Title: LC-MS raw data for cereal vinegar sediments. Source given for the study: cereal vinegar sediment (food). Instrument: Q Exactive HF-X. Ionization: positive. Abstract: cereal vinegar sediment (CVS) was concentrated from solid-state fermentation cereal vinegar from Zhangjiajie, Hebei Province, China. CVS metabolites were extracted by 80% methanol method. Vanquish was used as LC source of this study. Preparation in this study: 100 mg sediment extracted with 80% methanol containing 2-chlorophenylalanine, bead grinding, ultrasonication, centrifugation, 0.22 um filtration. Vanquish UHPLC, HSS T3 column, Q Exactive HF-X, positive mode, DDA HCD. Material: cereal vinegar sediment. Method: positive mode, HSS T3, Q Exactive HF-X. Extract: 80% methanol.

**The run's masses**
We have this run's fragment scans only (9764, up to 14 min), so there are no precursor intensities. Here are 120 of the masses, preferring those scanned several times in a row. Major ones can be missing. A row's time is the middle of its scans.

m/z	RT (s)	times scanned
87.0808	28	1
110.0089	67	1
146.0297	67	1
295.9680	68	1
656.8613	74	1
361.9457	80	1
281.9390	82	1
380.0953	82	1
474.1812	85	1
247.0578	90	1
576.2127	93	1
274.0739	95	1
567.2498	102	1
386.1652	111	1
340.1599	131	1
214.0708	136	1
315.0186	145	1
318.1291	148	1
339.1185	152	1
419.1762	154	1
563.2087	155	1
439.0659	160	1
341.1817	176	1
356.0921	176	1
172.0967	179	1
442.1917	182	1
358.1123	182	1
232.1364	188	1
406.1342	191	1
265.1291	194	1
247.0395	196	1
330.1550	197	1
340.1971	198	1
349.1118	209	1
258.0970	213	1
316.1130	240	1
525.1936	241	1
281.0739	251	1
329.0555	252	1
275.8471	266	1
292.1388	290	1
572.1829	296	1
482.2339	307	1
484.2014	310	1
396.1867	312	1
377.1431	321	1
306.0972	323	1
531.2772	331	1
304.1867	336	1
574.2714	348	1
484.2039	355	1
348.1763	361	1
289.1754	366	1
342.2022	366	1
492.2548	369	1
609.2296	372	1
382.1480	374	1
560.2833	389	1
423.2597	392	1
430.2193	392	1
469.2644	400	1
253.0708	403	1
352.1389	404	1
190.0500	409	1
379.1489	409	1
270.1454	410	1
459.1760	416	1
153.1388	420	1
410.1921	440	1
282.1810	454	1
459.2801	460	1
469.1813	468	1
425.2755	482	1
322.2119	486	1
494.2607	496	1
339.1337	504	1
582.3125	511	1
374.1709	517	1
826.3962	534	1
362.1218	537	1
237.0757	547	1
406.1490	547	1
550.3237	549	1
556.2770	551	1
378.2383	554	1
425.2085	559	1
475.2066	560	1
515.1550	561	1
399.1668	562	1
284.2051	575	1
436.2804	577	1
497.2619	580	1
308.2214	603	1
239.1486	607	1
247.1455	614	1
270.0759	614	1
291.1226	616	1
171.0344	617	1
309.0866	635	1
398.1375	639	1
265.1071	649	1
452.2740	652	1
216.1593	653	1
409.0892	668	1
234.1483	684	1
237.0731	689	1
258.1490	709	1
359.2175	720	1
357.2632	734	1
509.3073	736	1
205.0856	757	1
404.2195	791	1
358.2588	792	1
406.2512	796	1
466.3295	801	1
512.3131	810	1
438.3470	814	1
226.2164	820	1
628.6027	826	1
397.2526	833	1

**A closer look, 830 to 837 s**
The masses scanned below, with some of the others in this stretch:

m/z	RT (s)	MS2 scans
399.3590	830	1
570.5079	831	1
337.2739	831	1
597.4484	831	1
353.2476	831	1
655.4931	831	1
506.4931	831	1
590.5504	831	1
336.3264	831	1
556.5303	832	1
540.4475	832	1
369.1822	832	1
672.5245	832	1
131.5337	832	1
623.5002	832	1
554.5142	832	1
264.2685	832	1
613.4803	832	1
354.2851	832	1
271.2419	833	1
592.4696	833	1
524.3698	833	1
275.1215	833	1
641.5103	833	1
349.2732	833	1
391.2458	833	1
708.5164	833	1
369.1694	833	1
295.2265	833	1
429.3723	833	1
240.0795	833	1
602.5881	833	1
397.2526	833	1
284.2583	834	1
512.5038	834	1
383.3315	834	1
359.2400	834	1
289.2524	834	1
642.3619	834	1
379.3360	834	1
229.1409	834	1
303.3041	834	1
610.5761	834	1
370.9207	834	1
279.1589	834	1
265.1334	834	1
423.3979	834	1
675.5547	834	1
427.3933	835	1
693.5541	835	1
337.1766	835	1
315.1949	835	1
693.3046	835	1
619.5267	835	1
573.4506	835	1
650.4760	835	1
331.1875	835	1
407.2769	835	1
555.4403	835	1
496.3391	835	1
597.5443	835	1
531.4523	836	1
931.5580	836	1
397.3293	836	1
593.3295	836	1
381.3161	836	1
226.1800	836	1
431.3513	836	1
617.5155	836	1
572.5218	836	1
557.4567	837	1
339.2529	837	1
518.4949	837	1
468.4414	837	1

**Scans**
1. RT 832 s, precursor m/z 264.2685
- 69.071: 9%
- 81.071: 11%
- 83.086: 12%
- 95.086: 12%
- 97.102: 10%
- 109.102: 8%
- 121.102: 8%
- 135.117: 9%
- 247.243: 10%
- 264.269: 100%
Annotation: Ion formula C18H34N+; adduct and structure open. May be an in-source fragment. Estimated probability 1.00.

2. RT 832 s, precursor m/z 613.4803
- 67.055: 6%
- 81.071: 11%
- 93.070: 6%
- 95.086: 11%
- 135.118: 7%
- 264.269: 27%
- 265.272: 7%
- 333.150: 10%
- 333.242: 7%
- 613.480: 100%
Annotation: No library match. Formula: undetermined. By mass alone: 135.118 C10H15+, 95.086 C7H11+, 93.070 C7H9+, 81.071 C6H9+, 67.055 C5H7+.

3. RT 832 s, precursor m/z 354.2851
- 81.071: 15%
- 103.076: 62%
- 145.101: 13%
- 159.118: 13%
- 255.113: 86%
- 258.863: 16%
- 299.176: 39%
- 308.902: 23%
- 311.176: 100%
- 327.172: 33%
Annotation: Ion formula probably C17H40NO6+. This spectrum alone may not be enough to confirm it. Some main peaks are unassigned, so the spectrum may be mixed.

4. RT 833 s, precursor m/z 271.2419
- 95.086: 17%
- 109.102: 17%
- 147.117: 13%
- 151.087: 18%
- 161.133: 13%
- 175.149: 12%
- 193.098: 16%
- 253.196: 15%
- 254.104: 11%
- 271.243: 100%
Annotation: Assigned product ions: 161.133 C12H17+, 147.117 C11H15+, 109.102 C8H13+, 95.086 C7H11+. Ion formula C20H31+; adduct and structure open. Estimated probability 1.00.

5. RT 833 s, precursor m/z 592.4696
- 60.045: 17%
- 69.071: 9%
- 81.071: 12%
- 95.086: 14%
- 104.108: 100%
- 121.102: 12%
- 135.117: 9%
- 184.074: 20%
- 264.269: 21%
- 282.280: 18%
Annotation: Assigned ions: 282.280 C18H36NO+, 264.269 C18H34N+, 184.074 C5H15NO4P+, 104.108 C5H14NO+, 95.086 C7H11+, 60.045 C2H6NO+. Probably LPC O-24:1, C32H66NO6P, as [M+H]+. Estimated probability 0.81.

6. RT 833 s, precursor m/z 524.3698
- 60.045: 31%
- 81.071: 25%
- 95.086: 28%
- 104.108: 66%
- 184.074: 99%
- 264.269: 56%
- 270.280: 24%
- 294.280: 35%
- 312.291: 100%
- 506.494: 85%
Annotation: [M+H]+ of LPC 18:0, C26H54NO7P (rule-based lipid annotation).

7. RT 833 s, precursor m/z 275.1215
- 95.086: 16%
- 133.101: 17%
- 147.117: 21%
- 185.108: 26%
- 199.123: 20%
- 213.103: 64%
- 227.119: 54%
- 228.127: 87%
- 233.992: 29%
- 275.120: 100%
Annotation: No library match. Ranked ion formulas (unconfirmed): C15H19N2OS+ 0.45. Precursor loses CH4S to 227.119. By mass alone: 147.117 C11H15+, 133.101 C10H13+, 95.086 C7H11+.

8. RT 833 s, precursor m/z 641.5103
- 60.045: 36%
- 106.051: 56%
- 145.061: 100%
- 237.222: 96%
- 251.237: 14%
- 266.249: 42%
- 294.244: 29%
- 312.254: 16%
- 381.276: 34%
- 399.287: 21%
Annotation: C36H69N2O7+; most likely C36H68N2O7 as [M+H]+. No structure assigned. Estimated probability 0.99. Likely class: Carboxylic acids and derivatives.
Structure candidates for C36H68N2O7 [M+H]+, most likely first: 0.10 CC(C)CCCCCCCCCCCC(=O)OC(CCCCCCCCCCC(C)C)CC(=O)NCC(=O)NC(CO)C(=O)O; 0.08 Topostin D (D640), CCCCCCCCCCCCCC(CC(=O)NCC(=O)NC(CO)C(=O)O)OC(=O)CCCCCCCCCCCC(C)C; 0.82 other

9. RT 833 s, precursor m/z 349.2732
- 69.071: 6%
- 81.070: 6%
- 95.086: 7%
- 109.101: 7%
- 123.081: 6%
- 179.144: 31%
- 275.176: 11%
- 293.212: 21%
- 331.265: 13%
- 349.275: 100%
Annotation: Ion formula C22H37O3+; adduct and structure open. Estimated probability 0.99.

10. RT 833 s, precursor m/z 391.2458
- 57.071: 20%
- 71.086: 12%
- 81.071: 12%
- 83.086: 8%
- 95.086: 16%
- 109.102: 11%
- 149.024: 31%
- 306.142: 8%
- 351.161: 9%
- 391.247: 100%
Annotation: Ion formula probably C21H36NaO5+. Estimated probability 0.62.

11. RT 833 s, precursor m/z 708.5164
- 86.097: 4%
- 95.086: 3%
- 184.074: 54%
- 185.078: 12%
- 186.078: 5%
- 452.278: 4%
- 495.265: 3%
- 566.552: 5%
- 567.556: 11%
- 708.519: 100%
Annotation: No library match. Formula: undetermined. By mass alone: 95.086 C7H11+, 86.097 C5H12N+.

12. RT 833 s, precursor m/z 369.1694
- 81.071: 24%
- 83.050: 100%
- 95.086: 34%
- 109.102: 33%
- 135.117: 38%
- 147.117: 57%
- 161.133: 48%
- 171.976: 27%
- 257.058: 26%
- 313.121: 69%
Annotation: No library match. Ranked ion formulas (unconfirmed): C14H29N2O7S+ 0.09. By mass alone: 161.133 C12H17+, 147.117 C11H15+, 135.117 C10H15+, 95.086 C7H11+, 83.050 C5H7O+.

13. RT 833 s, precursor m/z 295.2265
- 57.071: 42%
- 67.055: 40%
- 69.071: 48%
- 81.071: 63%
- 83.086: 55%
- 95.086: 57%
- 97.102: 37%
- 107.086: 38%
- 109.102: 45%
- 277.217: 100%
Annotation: Level 3: C18H30O3 | [M+H]+ | FA 18:3;O or isomer. Only the carbons, unsaturation and extra oxygens of the chain are known. Compound class: fatty acid.

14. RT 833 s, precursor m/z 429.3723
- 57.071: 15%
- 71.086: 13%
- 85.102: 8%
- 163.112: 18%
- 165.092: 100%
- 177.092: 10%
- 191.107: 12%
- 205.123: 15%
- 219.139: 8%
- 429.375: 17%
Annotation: Ion formula C29H49O2+; adduct and structure open. Estimated probability 0.99. Likely class: Prenol lipids.
Structure candidates, most likely first: 0.12 Cc1c(C)c2c(c(C)c1O)C=CC(C)(CCCC(C)CCCC(C)CCCC(C)C)O2 as [M+H]+; 0.09 Tocopherylquinone, CC1=C(C)C(=O)C(CCC(C)(O)CCCC(C)CCCC(C)CCCC(C)C)=C(C)C1=O as [M+H-H2O]+; 0.04 Cc1c(C)c2c(c(C)c1O)CCC(C)(CCCC(C)CCCC(C)CCCC(C)(C)O)O2 as [M+H-H2O]+; 0.03 13-hydroxy-alpha-tocopherol, Cc1c(C)c2c(c(C)c1O)CCC(C)(CCCC(C)CCCC(C)CCCC(C)CO)O2 as [M+H-H2O]+; 0.72 other

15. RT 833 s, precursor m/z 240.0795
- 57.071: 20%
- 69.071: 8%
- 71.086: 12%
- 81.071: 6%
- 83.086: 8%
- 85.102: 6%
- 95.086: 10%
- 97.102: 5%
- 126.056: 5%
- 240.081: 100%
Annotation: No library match. Formula: undetermined. By mass alone: 95.086 C7H11+, 83.086 C6H11+, 81.071 C6H9+, 71.086 C5H11+, 69.071 C5H9+.

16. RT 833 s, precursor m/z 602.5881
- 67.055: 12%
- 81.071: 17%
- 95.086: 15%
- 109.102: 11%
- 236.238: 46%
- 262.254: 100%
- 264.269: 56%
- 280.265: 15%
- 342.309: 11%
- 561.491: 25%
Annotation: Peaks explained: 280.265 C18H34NO+, 264.269 C18H34N+, 262.254 C18H32N+, 236.238 C16H30N+, 95.086 C7H11+, 81.071 C6H9+. Fragments are those of a ceramide. Mass fits Cer 40:2;O2, C40H77NO3, as [M+H-H2O]+.

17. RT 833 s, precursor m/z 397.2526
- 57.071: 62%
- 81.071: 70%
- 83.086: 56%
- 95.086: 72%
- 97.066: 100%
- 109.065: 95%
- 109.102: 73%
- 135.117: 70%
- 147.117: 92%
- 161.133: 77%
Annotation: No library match. Ranked ion formulas (unconfirmed): C29H33O+ 0.72. If C29H33O+: fragment formulas: 161.133 C12H17+, 147.117 C11H15+, 109.102 C8H13+, 109.065 C7H9O+, 97.066 C6H9O+, 95.086 C7H11+.

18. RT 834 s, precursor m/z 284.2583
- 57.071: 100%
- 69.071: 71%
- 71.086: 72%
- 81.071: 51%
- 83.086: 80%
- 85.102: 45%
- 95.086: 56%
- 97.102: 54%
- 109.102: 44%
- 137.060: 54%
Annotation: Ion formula C17H34NO2+; adduct and structure open. Estimated probability 1.00.

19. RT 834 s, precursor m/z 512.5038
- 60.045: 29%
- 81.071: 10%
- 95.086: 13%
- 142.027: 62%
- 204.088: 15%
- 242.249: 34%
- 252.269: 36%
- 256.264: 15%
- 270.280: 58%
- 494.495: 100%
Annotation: Lipid Cer 32:0;O2 (C32H65NO3, [M+H]+); chains and positions are not fixed. Estimated probability 0.95.

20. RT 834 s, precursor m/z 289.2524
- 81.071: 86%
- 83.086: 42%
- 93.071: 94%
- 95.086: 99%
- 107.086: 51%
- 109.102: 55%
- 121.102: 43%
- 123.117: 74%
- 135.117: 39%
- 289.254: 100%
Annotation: Fragment formulas: 95.086 C7H11+, 93.071 C7H9+, 81.071 C6H9+. Ion formula C20H33O+; adduct and structure open. Estimated probability 1.00.

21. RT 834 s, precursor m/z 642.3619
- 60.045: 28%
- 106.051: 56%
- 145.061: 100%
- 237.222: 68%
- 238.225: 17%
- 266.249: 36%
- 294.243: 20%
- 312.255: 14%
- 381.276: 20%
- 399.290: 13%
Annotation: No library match. Formula: undetermined. By mass alone: 145.061 C5H9N2O3+, 106.051 C3H8NO3+, 60.045 C2H6NO+.

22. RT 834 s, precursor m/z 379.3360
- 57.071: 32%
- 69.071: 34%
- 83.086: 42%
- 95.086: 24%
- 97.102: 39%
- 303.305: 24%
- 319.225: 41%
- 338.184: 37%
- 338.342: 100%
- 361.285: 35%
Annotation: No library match. Formula: undetermined. By mass alone: 97.102 C7H13+, 95.086 C7H11+, 83.086 C6H11+, 69.071 C5H9+.

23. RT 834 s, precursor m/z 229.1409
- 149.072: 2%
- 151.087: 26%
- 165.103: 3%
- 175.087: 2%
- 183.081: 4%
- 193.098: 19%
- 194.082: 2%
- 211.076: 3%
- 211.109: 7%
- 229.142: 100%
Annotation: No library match. Formula: undetermined.

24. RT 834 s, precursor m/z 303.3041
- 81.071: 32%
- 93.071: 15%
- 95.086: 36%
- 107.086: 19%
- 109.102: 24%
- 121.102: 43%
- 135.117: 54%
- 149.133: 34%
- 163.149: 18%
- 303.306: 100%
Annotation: Ion formula C22H39+; adduct and structure open. Estimated probability 1.00.
Structure candidates for C22H38 [M+H]+, most likely first: 0.11 CCC=CCC=CCC=CCC=CCCCCCCCCC (in silico); 0.89 other

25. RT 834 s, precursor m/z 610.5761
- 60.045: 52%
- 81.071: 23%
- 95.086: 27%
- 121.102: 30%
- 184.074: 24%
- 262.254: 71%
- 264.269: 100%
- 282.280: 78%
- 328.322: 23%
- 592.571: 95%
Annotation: Peaks explained: 592.571 C38H74NO3+, 282.280 C18H36NO+, 264.269 C18H34N+, 262.254 C18H32N+. Probably Cer 38:1;O3, C38H75NO4, as [M+H]+. Estimated probability 0.89.

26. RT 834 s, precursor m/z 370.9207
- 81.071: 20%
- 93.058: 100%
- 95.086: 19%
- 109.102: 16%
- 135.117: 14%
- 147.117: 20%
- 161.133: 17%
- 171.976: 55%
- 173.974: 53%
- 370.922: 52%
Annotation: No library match. Formula: undetermined. By mass alone: 161.133 C12H17+, 147.117 C11H15+, 109.102 C8H13+, 95.086 C7H11+, 81.071 C6H9+.

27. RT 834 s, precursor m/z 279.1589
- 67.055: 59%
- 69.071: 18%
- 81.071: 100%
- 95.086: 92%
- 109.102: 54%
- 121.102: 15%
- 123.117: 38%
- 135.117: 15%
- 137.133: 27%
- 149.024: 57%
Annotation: Fragment formulas: 95.086 C7H11+, 81.071 C6H9+, 67.055 C5H7+. C16H23O4+; most likely C16H22O4 as [M+H]+. No structure assigned. Estimated probability 0.99.

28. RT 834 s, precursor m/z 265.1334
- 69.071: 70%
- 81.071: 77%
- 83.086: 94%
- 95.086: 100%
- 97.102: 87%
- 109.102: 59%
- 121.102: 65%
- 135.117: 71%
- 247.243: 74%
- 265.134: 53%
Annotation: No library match. Ranked ion formulas (unconfirmed): C17H17N2O+ 0.76. If right, neutral C17H16N2O, [M+H]+. By mass alone: 135.117 C10H15+, 97.102 C7H13+, 95.086 C7H11+, 83.086 C6H11+, 81.071 C6H9+.

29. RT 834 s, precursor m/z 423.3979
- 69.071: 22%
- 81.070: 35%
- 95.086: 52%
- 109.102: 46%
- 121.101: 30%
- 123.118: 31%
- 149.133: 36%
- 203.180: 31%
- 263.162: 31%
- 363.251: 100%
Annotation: Ion formula C31H51+; adduct and structure open. Estimated probability 0.92.

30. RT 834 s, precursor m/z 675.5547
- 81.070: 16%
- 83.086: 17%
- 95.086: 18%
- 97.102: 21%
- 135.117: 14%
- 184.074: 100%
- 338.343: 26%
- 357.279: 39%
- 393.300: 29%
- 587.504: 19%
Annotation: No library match. Formula: undetermined. By mass alone: 135.117 C10H15+, 97.102 C7H13+, 95.086 C7H11+, 83.086 C6H11+, 81.070 C6H9+.

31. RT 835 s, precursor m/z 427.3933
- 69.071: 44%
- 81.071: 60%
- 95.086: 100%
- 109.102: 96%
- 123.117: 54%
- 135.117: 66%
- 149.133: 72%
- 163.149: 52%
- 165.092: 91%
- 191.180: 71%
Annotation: C30H51O+; most likely C30H50O as [M+H]+. No structure assigned. Estimated probability 0.93. Likely class: Prenol lipids.
Structure candidates for C30H50O [M+H]+, most likely first: 0.48 Friedelin, CC1C(=O)CCC2C1(C)CCC1C2(C)CCC2(C)C3CC(C)(C)CCC3(C)CCC12C; 0.08 Germanicol, CC1(C)C=C2C3CCC4C5(C)CCC(O)C(C)(C)C5CCC4(C)C3(C)CCC2(C)CC1; 0.05 CC1C(=O)CCC2C1(C)CCC1(C)C3(C)CCC4(C)CCC(C)(C)CC4C3CCC21C; 0.03 CC1CC(C)(C)CC2C1CCC1(C)C3CCC4(C)C(C)C(=O)CCC4C3(C)CCC21C; 0.36 other

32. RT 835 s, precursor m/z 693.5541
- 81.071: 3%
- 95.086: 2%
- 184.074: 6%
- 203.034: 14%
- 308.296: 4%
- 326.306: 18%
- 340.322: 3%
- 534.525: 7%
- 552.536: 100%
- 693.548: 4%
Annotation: Assigned product ions: 552.536 C35H70NO3+, 326.306 C20H40NO2+, 184.074 C5H15NO4P+. Ion formula C37H78N2O7P+; adduct and structure open. Estimated probability 0.97. Likely class: Organic phosphoric acids and derivatives.

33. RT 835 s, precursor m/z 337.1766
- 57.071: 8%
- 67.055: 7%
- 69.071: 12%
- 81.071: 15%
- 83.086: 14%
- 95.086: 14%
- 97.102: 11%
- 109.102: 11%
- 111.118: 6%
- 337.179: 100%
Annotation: C20H26NaO3+; most likely C20H26O3 as [M+Na]+. No structure assigned. Estimated probability 0.93.

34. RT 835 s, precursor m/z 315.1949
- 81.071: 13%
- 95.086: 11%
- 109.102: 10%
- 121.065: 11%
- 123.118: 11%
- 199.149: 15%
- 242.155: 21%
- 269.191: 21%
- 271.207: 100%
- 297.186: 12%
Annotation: Peaks explained: 271.207 C19H27O+, 269.191 C19H25O+. Ion formula C20H27O3+; adduct and structure open. Estimated probability 0.99.

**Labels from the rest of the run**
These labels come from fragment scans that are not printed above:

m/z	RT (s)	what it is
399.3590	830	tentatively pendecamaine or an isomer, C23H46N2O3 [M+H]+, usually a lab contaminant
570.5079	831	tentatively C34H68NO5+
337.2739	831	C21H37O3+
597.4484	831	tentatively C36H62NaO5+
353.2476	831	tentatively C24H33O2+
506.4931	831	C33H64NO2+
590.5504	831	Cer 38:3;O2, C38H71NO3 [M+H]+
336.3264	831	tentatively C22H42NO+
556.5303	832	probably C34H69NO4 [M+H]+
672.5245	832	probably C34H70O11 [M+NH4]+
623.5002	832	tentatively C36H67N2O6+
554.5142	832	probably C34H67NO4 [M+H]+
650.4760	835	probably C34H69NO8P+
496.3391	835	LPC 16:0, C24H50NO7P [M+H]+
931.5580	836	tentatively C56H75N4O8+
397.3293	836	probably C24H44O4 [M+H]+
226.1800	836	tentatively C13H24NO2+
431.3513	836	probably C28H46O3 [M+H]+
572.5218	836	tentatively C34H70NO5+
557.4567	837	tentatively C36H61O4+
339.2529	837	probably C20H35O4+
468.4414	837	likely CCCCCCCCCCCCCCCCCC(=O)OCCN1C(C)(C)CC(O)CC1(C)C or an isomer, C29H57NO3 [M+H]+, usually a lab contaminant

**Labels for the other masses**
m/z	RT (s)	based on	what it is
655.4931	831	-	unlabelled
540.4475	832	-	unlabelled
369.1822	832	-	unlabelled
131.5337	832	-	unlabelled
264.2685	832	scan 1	C18H34N+
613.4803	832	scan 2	unlabelled
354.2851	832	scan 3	tentatively C17H40NO6+ (the spectrum may be mixed)
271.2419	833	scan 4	C20H31+
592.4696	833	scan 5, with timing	likely LPC O-24:1, C32H66NO6P [M+H]+, though it may just be [M+K]+ of the molecule that gives 554.5142 (C34H67NO4)
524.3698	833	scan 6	LPC 18:0, C26H54NO7P [M+H]+
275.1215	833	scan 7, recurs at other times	unlabelled (perhaps background, or a peak's tail)
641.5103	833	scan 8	probably C36H68N2O7 [M+H]+
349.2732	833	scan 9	C22H37O3+
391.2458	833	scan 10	tentatively C21H36NaO5+
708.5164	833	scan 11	unlabelled
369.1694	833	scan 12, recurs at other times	unlabelled (perhaps background, or a peak's tail)
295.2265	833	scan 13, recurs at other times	tentatively FA 18:3;O or an isomer, C18H30O3 [M+H]+ (perhaps background, or a peak's tail)
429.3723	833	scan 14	C29H49O2+
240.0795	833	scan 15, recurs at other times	unlabelled (perhaps background, or a peak's tail)
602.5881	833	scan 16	Cer 40:2;O2, C40H77NO3 [M+H-H2O]+
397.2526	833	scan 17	unlabelled
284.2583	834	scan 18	C17H34NO2+
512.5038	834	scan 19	Cer 32:0;O2, C32H65NO3 [M+H]+
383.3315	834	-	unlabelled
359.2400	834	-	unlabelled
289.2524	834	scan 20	C20H33O+
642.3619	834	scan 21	unlabelled
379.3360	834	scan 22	unlabelled
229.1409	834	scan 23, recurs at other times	unlabelled (perhaps background, or a peak's tail)
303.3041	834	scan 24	C22H39+
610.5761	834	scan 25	likely Cer 38:1;O3, C38H75NO4 [M+H]+
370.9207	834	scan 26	unlabelled
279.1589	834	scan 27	probably C16H22O4 [M+H]+
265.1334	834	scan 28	unlabelled
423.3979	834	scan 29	C31H51+
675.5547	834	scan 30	unlabelled
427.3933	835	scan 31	probably C30H50O [M+H]+
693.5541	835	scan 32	C37H78N2O7P+
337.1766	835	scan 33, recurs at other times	probably C20H26O3 [M+Na]+ (perhaps background, or a peak's tail)
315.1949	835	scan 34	C20H27O3+
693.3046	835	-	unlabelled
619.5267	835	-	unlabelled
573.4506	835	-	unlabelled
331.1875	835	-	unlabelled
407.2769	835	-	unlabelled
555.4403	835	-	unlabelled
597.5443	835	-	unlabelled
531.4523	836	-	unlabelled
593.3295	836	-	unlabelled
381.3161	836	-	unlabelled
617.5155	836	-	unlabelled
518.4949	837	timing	probably [M+H-2H2O]+ of the molecule that gives 554.5142 (C34H67NO4)

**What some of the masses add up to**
- At 832 s, 2 masses probably come from one molecule, C34H67NO4: 554.5142 [M+H]+ and 518.4949 [M+H-2H2O]+.